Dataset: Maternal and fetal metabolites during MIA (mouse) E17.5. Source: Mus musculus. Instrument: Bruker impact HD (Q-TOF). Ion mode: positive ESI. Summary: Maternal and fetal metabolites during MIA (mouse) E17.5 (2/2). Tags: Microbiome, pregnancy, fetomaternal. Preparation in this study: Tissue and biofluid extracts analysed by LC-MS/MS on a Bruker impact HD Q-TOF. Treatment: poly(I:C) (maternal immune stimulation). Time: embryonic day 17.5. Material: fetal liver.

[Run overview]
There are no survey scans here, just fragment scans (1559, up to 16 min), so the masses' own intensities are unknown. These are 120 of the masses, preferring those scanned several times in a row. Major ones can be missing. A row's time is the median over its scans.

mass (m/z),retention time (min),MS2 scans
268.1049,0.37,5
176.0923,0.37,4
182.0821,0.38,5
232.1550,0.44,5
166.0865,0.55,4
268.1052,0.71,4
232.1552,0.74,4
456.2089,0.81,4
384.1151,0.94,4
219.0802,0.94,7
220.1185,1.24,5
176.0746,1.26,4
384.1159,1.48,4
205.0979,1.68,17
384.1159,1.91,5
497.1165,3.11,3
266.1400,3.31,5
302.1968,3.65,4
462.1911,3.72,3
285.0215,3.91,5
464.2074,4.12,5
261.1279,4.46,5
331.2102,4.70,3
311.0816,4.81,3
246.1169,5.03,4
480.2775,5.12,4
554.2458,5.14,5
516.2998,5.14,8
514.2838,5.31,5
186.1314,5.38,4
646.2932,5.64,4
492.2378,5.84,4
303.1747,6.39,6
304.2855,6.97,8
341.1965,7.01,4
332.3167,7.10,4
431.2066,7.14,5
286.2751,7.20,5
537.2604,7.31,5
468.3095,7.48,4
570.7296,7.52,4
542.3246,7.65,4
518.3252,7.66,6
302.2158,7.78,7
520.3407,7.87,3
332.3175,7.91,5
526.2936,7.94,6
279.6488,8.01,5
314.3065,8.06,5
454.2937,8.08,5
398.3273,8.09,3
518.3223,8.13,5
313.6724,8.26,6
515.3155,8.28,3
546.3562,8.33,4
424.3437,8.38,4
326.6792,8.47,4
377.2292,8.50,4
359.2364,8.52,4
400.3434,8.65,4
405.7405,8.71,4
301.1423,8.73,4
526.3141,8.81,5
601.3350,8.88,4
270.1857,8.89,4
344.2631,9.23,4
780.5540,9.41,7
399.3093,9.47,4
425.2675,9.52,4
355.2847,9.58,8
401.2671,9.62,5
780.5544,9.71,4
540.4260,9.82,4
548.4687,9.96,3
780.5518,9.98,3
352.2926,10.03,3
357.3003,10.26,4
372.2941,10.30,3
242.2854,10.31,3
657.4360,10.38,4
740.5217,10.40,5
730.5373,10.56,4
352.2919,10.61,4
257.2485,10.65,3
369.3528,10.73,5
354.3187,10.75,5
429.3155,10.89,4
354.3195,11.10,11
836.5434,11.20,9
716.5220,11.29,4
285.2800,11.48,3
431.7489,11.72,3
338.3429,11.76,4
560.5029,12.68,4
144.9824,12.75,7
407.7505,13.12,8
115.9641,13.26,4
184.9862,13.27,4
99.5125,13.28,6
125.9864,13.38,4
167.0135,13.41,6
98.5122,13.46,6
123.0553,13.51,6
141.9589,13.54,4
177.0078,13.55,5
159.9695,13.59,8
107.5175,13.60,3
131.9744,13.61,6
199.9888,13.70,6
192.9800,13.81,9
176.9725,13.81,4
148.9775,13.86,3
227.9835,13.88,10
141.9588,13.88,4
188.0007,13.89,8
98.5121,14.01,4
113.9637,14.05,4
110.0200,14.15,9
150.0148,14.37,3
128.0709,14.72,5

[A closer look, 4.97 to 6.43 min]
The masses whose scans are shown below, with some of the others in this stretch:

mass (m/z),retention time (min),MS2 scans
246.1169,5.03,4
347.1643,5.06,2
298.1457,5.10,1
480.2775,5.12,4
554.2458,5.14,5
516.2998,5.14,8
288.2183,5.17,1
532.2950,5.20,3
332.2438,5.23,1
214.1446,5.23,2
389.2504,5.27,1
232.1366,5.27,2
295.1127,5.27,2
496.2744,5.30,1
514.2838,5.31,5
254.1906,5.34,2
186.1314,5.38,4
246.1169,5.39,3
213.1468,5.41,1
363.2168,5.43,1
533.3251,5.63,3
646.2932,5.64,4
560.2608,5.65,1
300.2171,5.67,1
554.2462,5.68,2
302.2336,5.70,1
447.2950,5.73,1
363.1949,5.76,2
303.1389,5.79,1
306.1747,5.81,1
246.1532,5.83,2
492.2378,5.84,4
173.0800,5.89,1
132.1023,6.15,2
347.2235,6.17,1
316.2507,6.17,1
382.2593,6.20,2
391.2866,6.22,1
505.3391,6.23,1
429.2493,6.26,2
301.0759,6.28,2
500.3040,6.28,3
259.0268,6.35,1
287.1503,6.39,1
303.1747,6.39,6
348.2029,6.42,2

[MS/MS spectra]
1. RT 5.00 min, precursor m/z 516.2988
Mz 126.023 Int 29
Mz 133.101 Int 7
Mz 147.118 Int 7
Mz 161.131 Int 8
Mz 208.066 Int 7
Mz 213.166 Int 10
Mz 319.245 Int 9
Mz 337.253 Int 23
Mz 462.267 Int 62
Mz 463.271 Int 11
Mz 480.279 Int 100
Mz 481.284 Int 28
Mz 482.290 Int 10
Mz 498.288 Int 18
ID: taurohyocholic acid, CC(CCC(=O)NCCS(=O)(=O)O)C1CCC2C3C(O)C(O)C4CC(O)CCC4(C)C3CCC12C or a close isomer (C26H45NO7S, [M+H]+). Likely class: Steroids and steroid derivatives.
Peaks:
  498.288 = C26H44NO6S+ loss of H2O
  480.279 = C26H42NO5S+ loss of 2 H2O
  462.267 = C26H40NO4S+ loss of 3 H2O
  337.253 = C24H33O+
  147.118 = C11H15+
  133.101 = C10H13+
  126.023 = C2H8NO3S+
Ranked candidates for C26H45NO7S [M+H]+:
  taurohyocholic acid, CC(CCC(=O)NCCS(=O)(=O)O)C1CCC2C3C(O)C(O)C4CC(O)CCC4(C)C3CCC12C, p=28%
  CC(CCC(=O)NCCS(=O)(=O)O)C1CCC2C3CC(O)C4CC(O)CCC4(C)C3CC(O)C12C, p=7%
  CC(CCC(=O)NCCS(=O)(=O)O)C1CCC2C3(O)CCC4CC(O)CCC4(C)C3CC(O)C12C, p=5%
  other, p=60%

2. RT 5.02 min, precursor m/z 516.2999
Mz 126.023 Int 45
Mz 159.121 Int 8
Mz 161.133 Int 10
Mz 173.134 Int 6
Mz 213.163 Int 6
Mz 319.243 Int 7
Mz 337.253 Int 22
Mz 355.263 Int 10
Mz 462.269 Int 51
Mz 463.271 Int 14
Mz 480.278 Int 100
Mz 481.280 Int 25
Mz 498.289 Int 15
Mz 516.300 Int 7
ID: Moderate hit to taurohyocholic acid, CC(CCC(=O)NCCS(=O)(=O)O)C1CCC2C3C(O)C(O)C4CC(O)CCC4(C)C3CCC12C; C26H45NO7S as [M+H]+. The formula is firmer than the structure. Ambiguous: Taurocholic acid (CC(CCC(O)=NCCS(=O)(=O)O)C1CCC2C3C(O)CC4CC(O)CCC4(C)C3CC(O)C12C) fits too. Class: Lipids and lipid-like molecules > Steroids and steroid derivatives.
Peaks:
  516.300 = C26H46NO7S+ precursor
  480.278 = C26H42NO5S+ loss of 2 H2O
  462.269 = C26H40NO4S+ loss of 3 H2O
  355.263 = C24H35O2+
  337.253 = C24H33O+
  319.243 = C24H31+
  161.133 = C12H17+
  159.121 = C9H19S+
  126.023 = C2H8NO3S+

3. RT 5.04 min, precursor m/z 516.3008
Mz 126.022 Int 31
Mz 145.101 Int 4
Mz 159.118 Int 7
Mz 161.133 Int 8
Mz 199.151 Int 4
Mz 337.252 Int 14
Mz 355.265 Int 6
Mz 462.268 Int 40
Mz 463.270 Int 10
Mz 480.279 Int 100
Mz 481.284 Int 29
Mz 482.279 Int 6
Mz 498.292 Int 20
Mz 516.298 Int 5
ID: taurohyocholic acid, CC(CCC(=O)NCCS(=O)(=O)O)C1CCC2C3C(O)C(O)C4CC(O)CCC4(C)C3CCC12C or a close isomer (C26H45NO7S, [M+H]+). Likely class: Steroids and steroid derivatives.
Peaks:
  516.298 = C26H46NO7S+ precursor
  498.292 = C26H44NO6S+ loss of H2O
  480.279 = C26H42NO5S+ loss of 2 H2O
  462.268 = C26H40NO4S+ loss of 3 H2O
  355.265 = C24H35O2+
  337.252 = C24H33O+
  161.133 = C12H17+
  159.118 = C12H15+
  145.101 = C11H13+
  126.022 = C2H8NO3S+
Ranked candidates for C26H45NO7S [M+H]+:
  taurohyocholic acid, CC(CCC(=O)NCCS(=O)(=O)O)C1CCC2C3C(O)C(O)C4CC(O)CCC4(C)C3CCC12C, p=28%
  CC(CCC(=O)NCCS(=O)(=O)O)C1CCC2C3CC(O)C4CC(O)CCC4(C)C3CC(O)C12C, p=7%
  CC(CCC(=O)NCCS(=O)(=O)O)C1CCC2C3(O)CCC4CC(O)CCC4(C)C3CC(O)C12C, p=5%
  other, p=60%

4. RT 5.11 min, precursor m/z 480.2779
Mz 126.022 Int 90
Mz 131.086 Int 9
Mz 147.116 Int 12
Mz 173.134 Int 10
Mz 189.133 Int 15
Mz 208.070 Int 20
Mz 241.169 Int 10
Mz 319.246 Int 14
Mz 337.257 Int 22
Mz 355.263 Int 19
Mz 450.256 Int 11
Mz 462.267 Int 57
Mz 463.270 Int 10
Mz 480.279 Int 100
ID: Comes out with scan 1, and together they fit one molecule, C26H45NO7S, as [M+H]+ there and [M+H-2H2O]+ here. That would make the ion C26H42NO5S+.
Peaks:
  480.279 = C26H42NO5S+ precursor
  462.267 = C26H40NO4S+ loss of H2O
  355.263 = C24H35O2+ loss of C2H7NO3S
  337.257 = C21H37OS+ loss of C5H5NO4
  319.246 = C21H35S+ loss of C5H7NO5
  189.133 = C10H21OS+
  131.086 = C10H11+
  126.022 = C2H8NO3S+

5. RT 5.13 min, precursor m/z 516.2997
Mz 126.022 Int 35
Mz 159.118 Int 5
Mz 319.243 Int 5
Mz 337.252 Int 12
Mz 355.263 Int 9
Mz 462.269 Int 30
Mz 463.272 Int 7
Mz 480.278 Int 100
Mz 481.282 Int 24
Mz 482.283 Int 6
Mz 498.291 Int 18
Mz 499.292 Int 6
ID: Formula C26H45NO7S, ion [M+H]+. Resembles taurohyocholic acid (CC(CCC(=O)NCCS(=O)(=O)O)C1CCC2C3C(O)C(O)C4CC(O)CCC4(C)C3CCC12C) but not peak for peak; possibly an isomer.
Peaks:
  498.291 = C26H44NO6S+ loss of H2O
  480.278 = C26H42NO5S+ loss of 2 H2O
  462.269 = C26H40NO4S+ loss of 3 H2O
  355.263 = C24H35O2+
  337.252 = C24H33O+
  319.243 = C24H31+
  126.022 = C2H8NO3S+

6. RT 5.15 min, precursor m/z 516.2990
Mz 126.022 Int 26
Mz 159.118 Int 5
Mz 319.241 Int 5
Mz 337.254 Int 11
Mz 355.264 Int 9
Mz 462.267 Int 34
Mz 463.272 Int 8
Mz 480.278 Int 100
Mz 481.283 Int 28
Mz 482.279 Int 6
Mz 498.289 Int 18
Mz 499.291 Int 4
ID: C26H45NO7S, seen as [M+H]+. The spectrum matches taurohyocholic acid, CC(CCC(=O)NCCS(=O)(=O)O)C1CCC2C3C(O)C(O)C4CC(O)CCC4(C)C3CCC12C (MSI level 2).
Peaks:
  498.289 = C26H44NO6S+ loss of H2O
  480.278 = C26H42NO5S+ loss of 2 H2O
  355.264 = C24H35O2+
  337.254 = C24H33O+
  126.022 = C2H8NO3S+

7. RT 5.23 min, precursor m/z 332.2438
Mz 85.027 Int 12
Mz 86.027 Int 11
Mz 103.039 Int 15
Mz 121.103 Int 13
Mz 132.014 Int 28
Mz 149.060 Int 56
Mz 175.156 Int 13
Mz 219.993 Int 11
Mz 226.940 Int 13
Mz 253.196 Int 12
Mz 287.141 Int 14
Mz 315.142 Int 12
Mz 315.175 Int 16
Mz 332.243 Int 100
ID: Best ion formula, uncertain: C17H34NO5+.

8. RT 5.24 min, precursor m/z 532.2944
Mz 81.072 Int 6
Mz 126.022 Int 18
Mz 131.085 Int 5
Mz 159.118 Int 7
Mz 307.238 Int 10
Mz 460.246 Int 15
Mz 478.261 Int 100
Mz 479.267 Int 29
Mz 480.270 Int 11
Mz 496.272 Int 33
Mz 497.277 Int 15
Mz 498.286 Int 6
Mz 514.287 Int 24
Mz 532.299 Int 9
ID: Tentatively CC(CC(O)C(=O)NCCS(=O)(=O)O)C1CCC2C3C(O)CC4CC(O)CCC4(C)C3CC(O)C12C or a related isomer (C26H45NO8S, [M+H]+). Likely class: Steroids and steroid derivatives.
Peaks:
  532.299 = C26H46NO8S+ precursor
  514.287 = C26H44NO7S+ loss of H2O
  496.272 = C26H42NO6S+ loss of 2 H2O
  159.118 = C12H15+
  131.085 = C10H11+
  126.022 = C2H8NO3S+
Ranked candidates for C26H45NO8S [M+H]+:
  CC(CC(O)C(=O)NCCS(=O)(=O)O)C1CCC2C3C(O)CC4CC(O)CCC4(C)C3CC(O)C12C, p=16%
  CC(CC(O)C(=O)NCCS(=O)(=O)O)C1CC(O)C2C3C(O)CC4CC(O)CCC4(C)C3CCC12C, p=3%
  other, p=81%

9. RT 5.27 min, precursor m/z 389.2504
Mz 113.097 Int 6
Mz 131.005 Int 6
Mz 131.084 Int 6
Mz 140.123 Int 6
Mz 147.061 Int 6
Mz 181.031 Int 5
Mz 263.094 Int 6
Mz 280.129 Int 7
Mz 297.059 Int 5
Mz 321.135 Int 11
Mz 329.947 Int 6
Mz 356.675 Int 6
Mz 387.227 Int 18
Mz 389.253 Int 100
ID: Low-mass fragments fit 113.097 C7H13O+.

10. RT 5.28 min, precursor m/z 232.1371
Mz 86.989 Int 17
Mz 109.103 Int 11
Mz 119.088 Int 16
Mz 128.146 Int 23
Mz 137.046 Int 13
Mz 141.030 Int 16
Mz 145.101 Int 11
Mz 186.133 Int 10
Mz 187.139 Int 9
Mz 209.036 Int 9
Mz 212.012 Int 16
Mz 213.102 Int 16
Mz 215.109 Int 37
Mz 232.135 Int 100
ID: Unknown.

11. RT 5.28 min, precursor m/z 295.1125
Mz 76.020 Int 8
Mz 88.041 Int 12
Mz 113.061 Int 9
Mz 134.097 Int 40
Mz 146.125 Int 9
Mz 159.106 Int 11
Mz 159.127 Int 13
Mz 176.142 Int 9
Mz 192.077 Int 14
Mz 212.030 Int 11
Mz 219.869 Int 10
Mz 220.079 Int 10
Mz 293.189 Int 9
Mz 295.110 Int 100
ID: Low-mass fragments fit 134.097 C9H12N+.

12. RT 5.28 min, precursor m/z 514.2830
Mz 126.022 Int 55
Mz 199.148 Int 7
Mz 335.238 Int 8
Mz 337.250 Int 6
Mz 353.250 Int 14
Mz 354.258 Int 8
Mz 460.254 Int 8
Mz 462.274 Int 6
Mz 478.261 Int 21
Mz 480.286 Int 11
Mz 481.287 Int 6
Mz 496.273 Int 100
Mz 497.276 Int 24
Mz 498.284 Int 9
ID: C26H44NO7S+; most likely C26H43NO7S as [M+H]+. No structure assigned.
Peaks:
  496.273 = C26H42NO6S+ loss of H2O
  478.261 = C26H40NO5S+ loss of 2 H2O
  460.254 = C26H38NO4S+ loss of 3 H2O
  335.238 = C24H31O+
  199.148 = C15H19+
  126.022 = C2H8NO3S+
Ranked candidates for C26H43NO7S [M+H]+:
  CC(CCC(=O)NCCS(=O)(=O)O)C1CCC2C3C(=O)C(O)C4CC(O)CCC4(C)C3CCC12C (in silico), p=11%
  7-oxo-taurodeoxycholate, CC(CCC(=O)NCCS(=O)(=O)O)C1CCC2C3C(=O)CC4CC(O)CCC4(C)C3CC(O)C12C, p=9%
  other, p=80%

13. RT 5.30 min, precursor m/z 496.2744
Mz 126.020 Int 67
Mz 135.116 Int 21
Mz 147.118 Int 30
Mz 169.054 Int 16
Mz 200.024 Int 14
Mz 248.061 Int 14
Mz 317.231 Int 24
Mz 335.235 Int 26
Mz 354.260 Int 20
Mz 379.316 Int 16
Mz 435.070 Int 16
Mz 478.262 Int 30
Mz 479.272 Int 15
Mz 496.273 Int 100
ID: Composition C26H42NO6S+; not identified further. This scan alone may not settle the call.

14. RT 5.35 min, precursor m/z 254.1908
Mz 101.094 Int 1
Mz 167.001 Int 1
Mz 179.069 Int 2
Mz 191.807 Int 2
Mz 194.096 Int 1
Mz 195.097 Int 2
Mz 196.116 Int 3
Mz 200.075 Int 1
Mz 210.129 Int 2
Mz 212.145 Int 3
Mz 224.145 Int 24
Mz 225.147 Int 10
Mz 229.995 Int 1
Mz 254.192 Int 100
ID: Best ion formula, uncertain: C18H24N+.
Peaks:
  254.192 = C18H24N+ precursor
  224.145 = C16H18N+ loss of C2H6
  212.145 = C15H18N+ loss of C3H6
  210.129 = C15H16N+ loss of C3H8

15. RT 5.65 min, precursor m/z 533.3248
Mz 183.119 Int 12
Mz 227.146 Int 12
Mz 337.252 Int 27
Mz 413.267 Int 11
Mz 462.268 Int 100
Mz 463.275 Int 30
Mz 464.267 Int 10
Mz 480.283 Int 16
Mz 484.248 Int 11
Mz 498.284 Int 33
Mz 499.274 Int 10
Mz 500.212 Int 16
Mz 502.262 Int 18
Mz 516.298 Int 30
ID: C26H49N2O7S+; most likely C26H45NO7S as [M+NH4]+. No structure assigned.
Peaks:
  516.298 = C26H46NO7S+ loss of NH3
  464.267 = C22H42NO7S+ loss of C4H7N
  463.275 = C23H43O7S+ loss of C3H6N2
  462.268 = C26H40NO4S+
  413.267 = C21H37N2O6+ loss of C5H12OS
  227.146 = C13H23OS+
Ranked candidates for C26H45NO7S [M+NH4]+:
  CC(CCC(=O)NCCS(=O)(=O)O)C1CCC2C3CC(O)C4CC(O)CCC4(C)C3CC(O)C12C, p=15%
  Taurocholic acid, CC(CCC(=O)NCCS(=O)(=O)O)C1CCC2C3C(O)CC4CC(O)CCC4(C)C3CC(O)C12C, p=12%
  CC1CC(O)CC2CC(O)C3C(CC(O)C4(C)C(C(C)CCC(=O)NCCS(=O)(=O)O)CCC34)C12, p=5%
  other, p=68%

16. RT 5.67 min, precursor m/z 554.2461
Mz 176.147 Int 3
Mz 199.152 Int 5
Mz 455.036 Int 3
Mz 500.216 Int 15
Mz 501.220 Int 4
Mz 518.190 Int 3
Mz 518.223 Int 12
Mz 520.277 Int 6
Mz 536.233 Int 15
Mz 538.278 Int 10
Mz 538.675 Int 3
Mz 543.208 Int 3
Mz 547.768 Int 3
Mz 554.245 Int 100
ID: Precursor loses 3 H2O to 500.216.

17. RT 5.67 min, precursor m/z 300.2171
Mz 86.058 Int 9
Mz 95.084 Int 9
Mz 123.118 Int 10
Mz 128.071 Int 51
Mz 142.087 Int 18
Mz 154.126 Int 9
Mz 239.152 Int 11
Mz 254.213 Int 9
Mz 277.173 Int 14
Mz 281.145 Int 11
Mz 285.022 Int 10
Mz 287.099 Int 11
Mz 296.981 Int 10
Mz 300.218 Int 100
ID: Composition C16H30NO4+; not identified further.

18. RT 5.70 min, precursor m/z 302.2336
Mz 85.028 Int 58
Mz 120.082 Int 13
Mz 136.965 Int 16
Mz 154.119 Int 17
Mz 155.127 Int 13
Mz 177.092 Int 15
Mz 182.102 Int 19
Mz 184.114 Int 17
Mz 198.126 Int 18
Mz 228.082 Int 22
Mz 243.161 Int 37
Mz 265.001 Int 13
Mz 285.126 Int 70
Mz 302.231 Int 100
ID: Precursor loses C3H9N to 243.161. Low-mass fragments fit 85.028 C4H5O2+.

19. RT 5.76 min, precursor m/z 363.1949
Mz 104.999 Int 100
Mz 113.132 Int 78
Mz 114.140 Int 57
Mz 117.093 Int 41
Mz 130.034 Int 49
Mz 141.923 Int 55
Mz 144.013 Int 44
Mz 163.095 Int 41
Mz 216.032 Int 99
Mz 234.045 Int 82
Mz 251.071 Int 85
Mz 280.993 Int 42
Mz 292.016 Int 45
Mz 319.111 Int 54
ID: Low-mass fragments fit 113.132 C8H17+.

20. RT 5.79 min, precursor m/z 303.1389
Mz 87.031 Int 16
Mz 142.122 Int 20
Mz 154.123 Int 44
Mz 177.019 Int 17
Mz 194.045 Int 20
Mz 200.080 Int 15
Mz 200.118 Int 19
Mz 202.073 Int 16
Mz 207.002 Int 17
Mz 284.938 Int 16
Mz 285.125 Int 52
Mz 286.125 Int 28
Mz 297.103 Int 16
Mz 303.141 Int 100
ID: Unassigned.

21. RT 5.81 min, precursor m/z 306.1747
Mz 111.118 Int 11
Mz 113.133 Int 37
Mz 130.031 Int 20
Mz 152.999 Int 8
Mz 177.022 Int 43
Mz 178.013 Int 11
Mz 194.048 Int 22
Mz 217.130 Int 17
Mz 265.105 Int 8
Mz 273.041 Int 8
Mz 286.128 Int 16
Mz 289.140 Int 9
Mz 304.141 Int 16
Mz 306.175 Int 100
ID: Low-mass fragments fit 113.133 C8H17+.

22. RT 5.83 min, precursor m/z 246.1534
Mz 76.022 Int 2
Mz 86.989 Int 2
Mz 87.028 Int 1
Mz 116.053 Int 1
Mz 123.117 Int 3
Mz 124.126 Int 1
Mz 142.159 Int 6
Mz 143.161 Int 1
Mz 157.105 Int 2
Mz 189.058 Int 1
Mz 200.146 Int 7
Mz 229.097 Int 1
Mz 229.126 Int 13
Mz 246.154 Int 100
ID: Tentatively 2-octyl-1,3-thiazolidine-4-carboxylic acid, CCCCCCCCC1NC(C(=O)O)CS1 or a related isomer (C12H23NO2S, [M+H]+).
Peaks:
  246.154 = C12H24NO2S+ precursor
  229.126 = C12H21O2S+ loss of NH3
  157.105 = C9H17S+ loss of C3H7NO2
  142.159 = C9H20N+ loss of C3H4O2S
  123.117 = C9H15+ loss of C3H9NO2S
  116.053 = C5H10NS+ loss of C7H14O2
  86.989 = C3H3OS+ loss of C9H21NO
  76.022 = C2H6NS+ loss of C10H18O2
Ranked candidates for C12H23NO2S [M+H]+:
  2-octyl-1,3-thiazolidine-4-carboxylic acid, CCCCCCCCC1NC(C(=O)O)CS1, p=38%
  other, p=62%

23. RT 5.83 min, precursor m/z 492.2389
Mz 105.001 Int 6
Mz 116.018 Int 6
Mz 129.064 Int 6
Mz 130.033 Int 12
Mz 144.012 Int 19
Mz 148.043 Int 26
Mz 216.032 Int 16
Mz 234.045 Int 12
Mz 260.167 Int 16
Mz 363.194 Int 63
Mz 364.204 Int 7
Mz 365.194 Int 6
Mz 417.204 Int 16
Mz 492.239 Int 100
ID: C21H38N3O8S+; most likely C21H37N3O8S as [M+H]+. No structure assigned. Likely class: Carboxylic acids and derivatives.
Peaks:
  492.239 = C21H38N3O8S+ precursor
  417.204 = C19H33N2O6S+ loss of C2H5NO2
  365.194 = C15H29N2O8+ loss of C6H9NS
  363.194 = C16H31N2O5S+ loss of C5H7NO3
  260.167 = C16H22NO2+
  234.045 = C8H12NO5S+
  148.043 = C5H10NO2S+
  144.012 = C5H6NO2S+
  130.033 = C5H8NOS+
  105.001 = C3H5O2S+

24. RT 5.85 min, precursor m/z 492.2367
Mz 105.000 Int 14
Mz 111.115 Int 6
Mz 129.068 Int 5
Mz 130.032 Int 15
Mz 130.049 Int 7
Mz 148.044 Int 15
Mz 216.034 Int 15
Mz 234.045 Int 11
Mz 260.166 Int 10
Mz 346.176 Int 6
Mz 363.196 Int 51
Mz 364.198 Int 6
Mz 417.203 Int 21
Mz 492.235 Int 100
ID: Precursor loses C2H5NO2 to 417.203, C5H7NO3 to 363.196.

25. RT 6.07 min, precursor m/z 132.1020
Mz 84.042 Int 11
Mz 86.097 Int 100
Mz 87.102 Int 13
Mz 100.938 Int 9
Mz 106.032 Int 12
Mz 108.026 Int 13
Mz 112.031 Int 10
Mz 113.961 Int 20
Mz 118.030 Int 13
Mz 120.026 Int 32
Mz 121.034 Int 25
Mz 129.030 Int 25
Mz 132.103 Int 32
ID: Composition C6H14NO2+; not identified further. This scan alone may not settle the call. Much of the strong signal is not assigned to this ion.

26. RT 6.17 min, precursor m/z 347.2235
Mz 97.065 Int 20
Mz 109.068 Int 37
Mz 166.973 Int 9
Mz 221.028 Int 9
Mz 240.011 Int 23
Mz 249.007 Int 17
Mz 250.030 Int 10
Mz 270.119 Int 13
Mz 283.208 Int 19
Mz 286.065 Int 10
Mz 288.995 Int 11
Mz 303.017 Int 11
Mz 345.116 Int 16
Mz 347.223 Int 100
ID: Best ion formula, uncertain: C21H31O4+.

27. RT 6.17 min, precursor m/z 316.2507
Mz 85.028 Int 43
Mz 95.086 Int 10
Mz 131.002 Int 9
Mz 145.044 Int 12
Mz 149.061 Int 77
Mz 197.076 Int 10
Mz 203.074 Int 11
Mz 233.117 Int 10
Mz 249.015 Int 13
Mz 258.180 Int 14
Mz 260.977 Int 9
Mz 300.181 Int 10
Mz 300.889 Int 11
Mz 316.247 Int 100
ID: Best ion formula, uncertain: C17H34NO4+. This scan alone may not settle the call.

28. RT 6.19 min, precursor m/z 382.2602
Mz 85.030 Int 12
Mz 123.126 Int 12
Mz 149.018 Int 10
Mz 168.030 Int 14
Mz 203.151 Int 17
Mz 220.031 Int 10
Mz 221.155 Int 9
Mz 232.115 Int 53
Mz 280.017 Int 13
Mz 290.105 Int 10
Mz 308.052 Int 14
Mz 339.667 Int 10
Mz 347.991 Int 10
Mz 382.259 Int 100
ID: Best ion formula, uncertain: C21H36NO5+. This scan alone may not settle the call.

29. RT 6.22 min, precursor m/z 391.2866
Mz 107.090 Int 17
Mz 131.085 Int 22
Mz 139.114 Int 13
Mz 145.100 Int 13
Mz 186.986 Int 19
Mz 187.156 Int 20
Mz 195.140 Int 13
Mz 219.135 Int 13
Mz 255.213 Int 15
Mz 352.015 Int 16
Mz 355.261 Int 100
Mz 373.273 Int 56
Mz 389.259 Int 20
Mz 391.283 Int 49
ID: Best ion formula, uncertain: C24H39O4+. This scan alone may not settle the call. Much of the strong signal is not assigned to this ion.

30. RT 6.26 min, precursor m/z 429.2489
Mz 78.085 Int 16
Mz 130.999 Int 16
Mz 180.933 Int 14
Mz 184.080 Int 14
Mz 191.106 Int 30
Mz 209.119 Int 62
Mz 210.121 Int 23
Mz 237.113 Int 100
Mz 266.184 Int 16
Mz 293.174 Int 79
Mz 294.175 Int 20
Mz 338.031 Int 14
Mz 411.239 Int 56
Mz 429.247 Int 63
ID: Best ion formula, uncertain: C22H37O8+.
Peaks:
  429.247 = C22H37O8+ precursor
  411.239 = C22H35O7+ loss of H2O
  293.174 = C17H25O4+ loss of C5H12O4
  237.113 = C13H17O4+ loss of C9H20O4
  209.119 = C12H17O3+
  130.999 = C4H3O5+

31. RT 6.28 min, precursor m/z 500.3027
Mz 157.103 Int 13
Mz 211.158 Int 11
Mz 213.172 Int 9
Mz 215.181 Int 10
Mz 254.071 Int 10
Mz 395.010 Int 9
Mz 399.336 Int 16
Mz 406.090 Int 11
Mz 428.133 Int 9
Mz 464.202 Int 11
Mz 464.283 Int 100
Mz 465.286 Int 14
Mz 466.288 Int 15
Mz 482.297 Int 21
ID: Tentatively Taurodeoxycholic acid, CC(CCC(=O)NCCS(=O)(=O)O)C1CCC2C3CCC4CC(O)CCC4(C)C3CC(O)C12C or a related isomer (C26H45NO6S, [M+H]+). Likely class: Steroids and steroid derivatives.
Peaks:
  482.297 = C26H44NO5S+ loss of H2O
  464.283 = C26H42NO4S+ loss of 2 H2O
  254.071 = C8H16NO6S+
  215.181 = C16H23+
Ranked candidates for C26H45NO6S [M+H]+:
  Taurodeoxycholic acid, CC(CCC(=O)NCCS(=O)(=O)O)C1CCC2C3CCC4CC(O)CCC4(C)C3CC(O)C12C, p=26%
  Taurochenodeoxycholic acid, CC(CCC(=O)NCCS(=O)(=O)O)C1CCC2C3C(O)CC4CC(O)CCC4(C)C3CCC12C, p=4%
  other, p=70%

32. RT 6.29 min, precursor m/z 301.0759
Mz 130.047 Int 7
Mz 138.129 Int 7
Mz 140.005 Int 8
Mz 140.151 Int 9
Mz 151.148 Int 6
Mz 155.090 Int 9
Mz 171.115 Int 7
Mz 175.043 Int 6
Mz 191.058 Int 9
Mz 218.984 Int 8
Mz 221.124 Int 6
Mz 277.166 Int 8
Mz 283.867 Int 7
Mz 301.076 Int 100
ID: Best ion formula, uncertain: C18H15NaOP+. Another ion of the same compound would help confirm this.

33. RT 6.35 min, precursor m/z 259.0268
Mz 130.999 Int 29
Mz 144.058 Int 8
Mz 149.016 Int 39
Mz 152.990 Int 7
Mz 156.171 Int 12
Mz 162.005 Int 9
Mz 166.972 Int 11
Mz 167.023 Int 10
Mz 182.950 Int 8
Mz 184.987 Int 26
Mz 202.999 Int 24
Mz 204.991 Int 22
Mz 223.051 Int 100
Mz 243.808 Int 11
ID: Likely iron adduct ion: FeC9H15O5+. This scan alone may not settle the call.

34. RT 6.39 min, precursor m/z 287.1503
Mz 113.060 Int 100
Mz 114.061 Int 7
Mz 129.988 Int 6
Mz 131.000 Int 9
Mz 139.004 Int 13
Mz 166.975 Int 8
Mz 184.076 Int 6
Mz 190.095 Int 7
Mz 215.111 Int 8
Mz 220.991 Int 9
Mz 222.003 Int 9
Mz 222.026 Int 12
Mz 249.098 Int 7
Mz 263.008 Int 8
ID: Ranked ion formulas (unconfirmed): C15H19N4O2+, score 0.30.

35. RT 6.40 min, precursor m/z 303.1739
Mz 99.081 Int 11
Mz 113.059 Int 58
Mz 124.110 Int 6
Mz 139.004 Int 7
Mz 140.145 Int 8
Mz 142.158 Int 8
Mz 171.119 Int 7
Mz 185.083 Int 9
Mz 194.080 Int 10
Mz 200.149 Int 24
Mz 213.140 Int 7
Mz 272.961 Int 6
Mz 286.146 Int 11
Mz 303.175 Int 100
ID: Low-mass fragments fit 99.081 C6H11O+.

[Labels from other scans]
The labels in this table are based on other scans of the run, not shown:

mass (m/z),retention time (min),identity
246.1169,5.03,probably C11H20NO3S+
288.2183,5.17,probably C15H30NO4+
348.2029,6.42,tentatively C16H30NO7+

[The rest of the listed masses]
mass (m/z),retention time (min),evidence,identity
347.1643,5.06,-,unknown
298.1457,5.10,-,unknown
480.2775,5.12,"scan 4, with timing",probably [M+H-2H2O]+ of the molecule that gives 516.2998 (taurohyocholic acid or an isomer)
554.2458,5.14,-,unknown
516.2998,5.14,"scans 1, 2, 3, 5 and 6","taurohyocholic acid or an isomer, C26H45NO7S [M+H]+"
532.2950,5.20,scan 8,"tentatively CC(CC(O)C(=O)NCCS(=O)(=O)O)C1CCC2C3C(O)CC4CC(O)CCC4(C)C3CC(O)C12C or an isomer, C26H45NO8S [M+H]+"
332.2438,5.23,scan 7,tentatively C17H34NO5+
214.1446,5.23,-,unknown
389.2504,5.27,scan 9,unknown
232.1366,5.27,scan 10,unknown
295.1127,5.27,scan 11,unknown
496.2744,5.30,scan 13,probably C26H42NO6S+
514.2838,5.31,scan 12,probably C26H43NO7S [M+H]+
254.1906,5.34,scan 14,tentatively C18H24N+
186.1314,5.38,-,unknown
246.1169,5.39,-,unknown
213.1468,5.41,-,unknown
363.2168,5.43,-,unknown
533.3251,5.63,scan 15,probably C26H45NO7S [M+NH4]+
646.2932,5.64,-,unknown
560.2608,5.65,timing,probably [M+2Na-H]+ of the molecule that gives 533.3251 (C26H45NO7S)
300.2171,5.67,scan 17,probably C16H30NO4+
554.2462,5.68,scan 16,unknown
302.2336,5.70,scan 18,unknown
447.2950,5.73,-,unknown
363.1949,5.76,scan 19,unknown
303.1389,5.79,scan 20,unknown
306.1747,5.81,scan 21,unknown
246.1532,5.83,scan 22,"tentatively 2-octyl-1,3-thiazolidine-4-carboxylic acid or an isomer, C12H23NO2S [M+H]+"
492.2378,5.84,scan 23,probably C21H37N3O8S [M+H]+
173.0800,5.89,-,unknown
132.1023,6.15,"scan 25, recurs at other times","probably C6H14NO2+ (the spectrum may be mixed) (perhaps background, or a peak's tail)"
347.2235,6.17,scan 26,tentatively C21H31O4+
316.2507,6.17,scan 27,tentatively C17H34NO4+
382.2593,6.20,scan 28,tentatively C21H36NO5+
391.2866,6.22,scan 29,tentatively C24H39O4+ (the spectrum may be mixed)
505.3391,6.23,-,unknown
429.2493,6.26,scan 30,tentatively C22H37O8+
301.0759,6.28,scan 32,tentatively C18H15NaOP+
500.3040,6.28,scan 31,"tentatively Taurodeoxycholic acid or an isomer, C26H45NO6S [M+H]+"
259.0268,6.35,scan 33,probably an iron adduct ion
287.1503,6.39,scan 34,unknown
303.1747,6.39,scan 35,unknown

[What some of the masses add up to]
- At 5.14 min, 2 masses probably come from one molecule, taurohyocholic acid or an isomer (C26H45NO7S): 516.2998 [M+H]+ and 480.2775 [M+H-2H2O]+.
- At 5.63 min, 2 masses probably come from one molecule, C26H45NO7S: 533.3251 [M+NH4]+ and 560.2608 [M+2Na-H]+.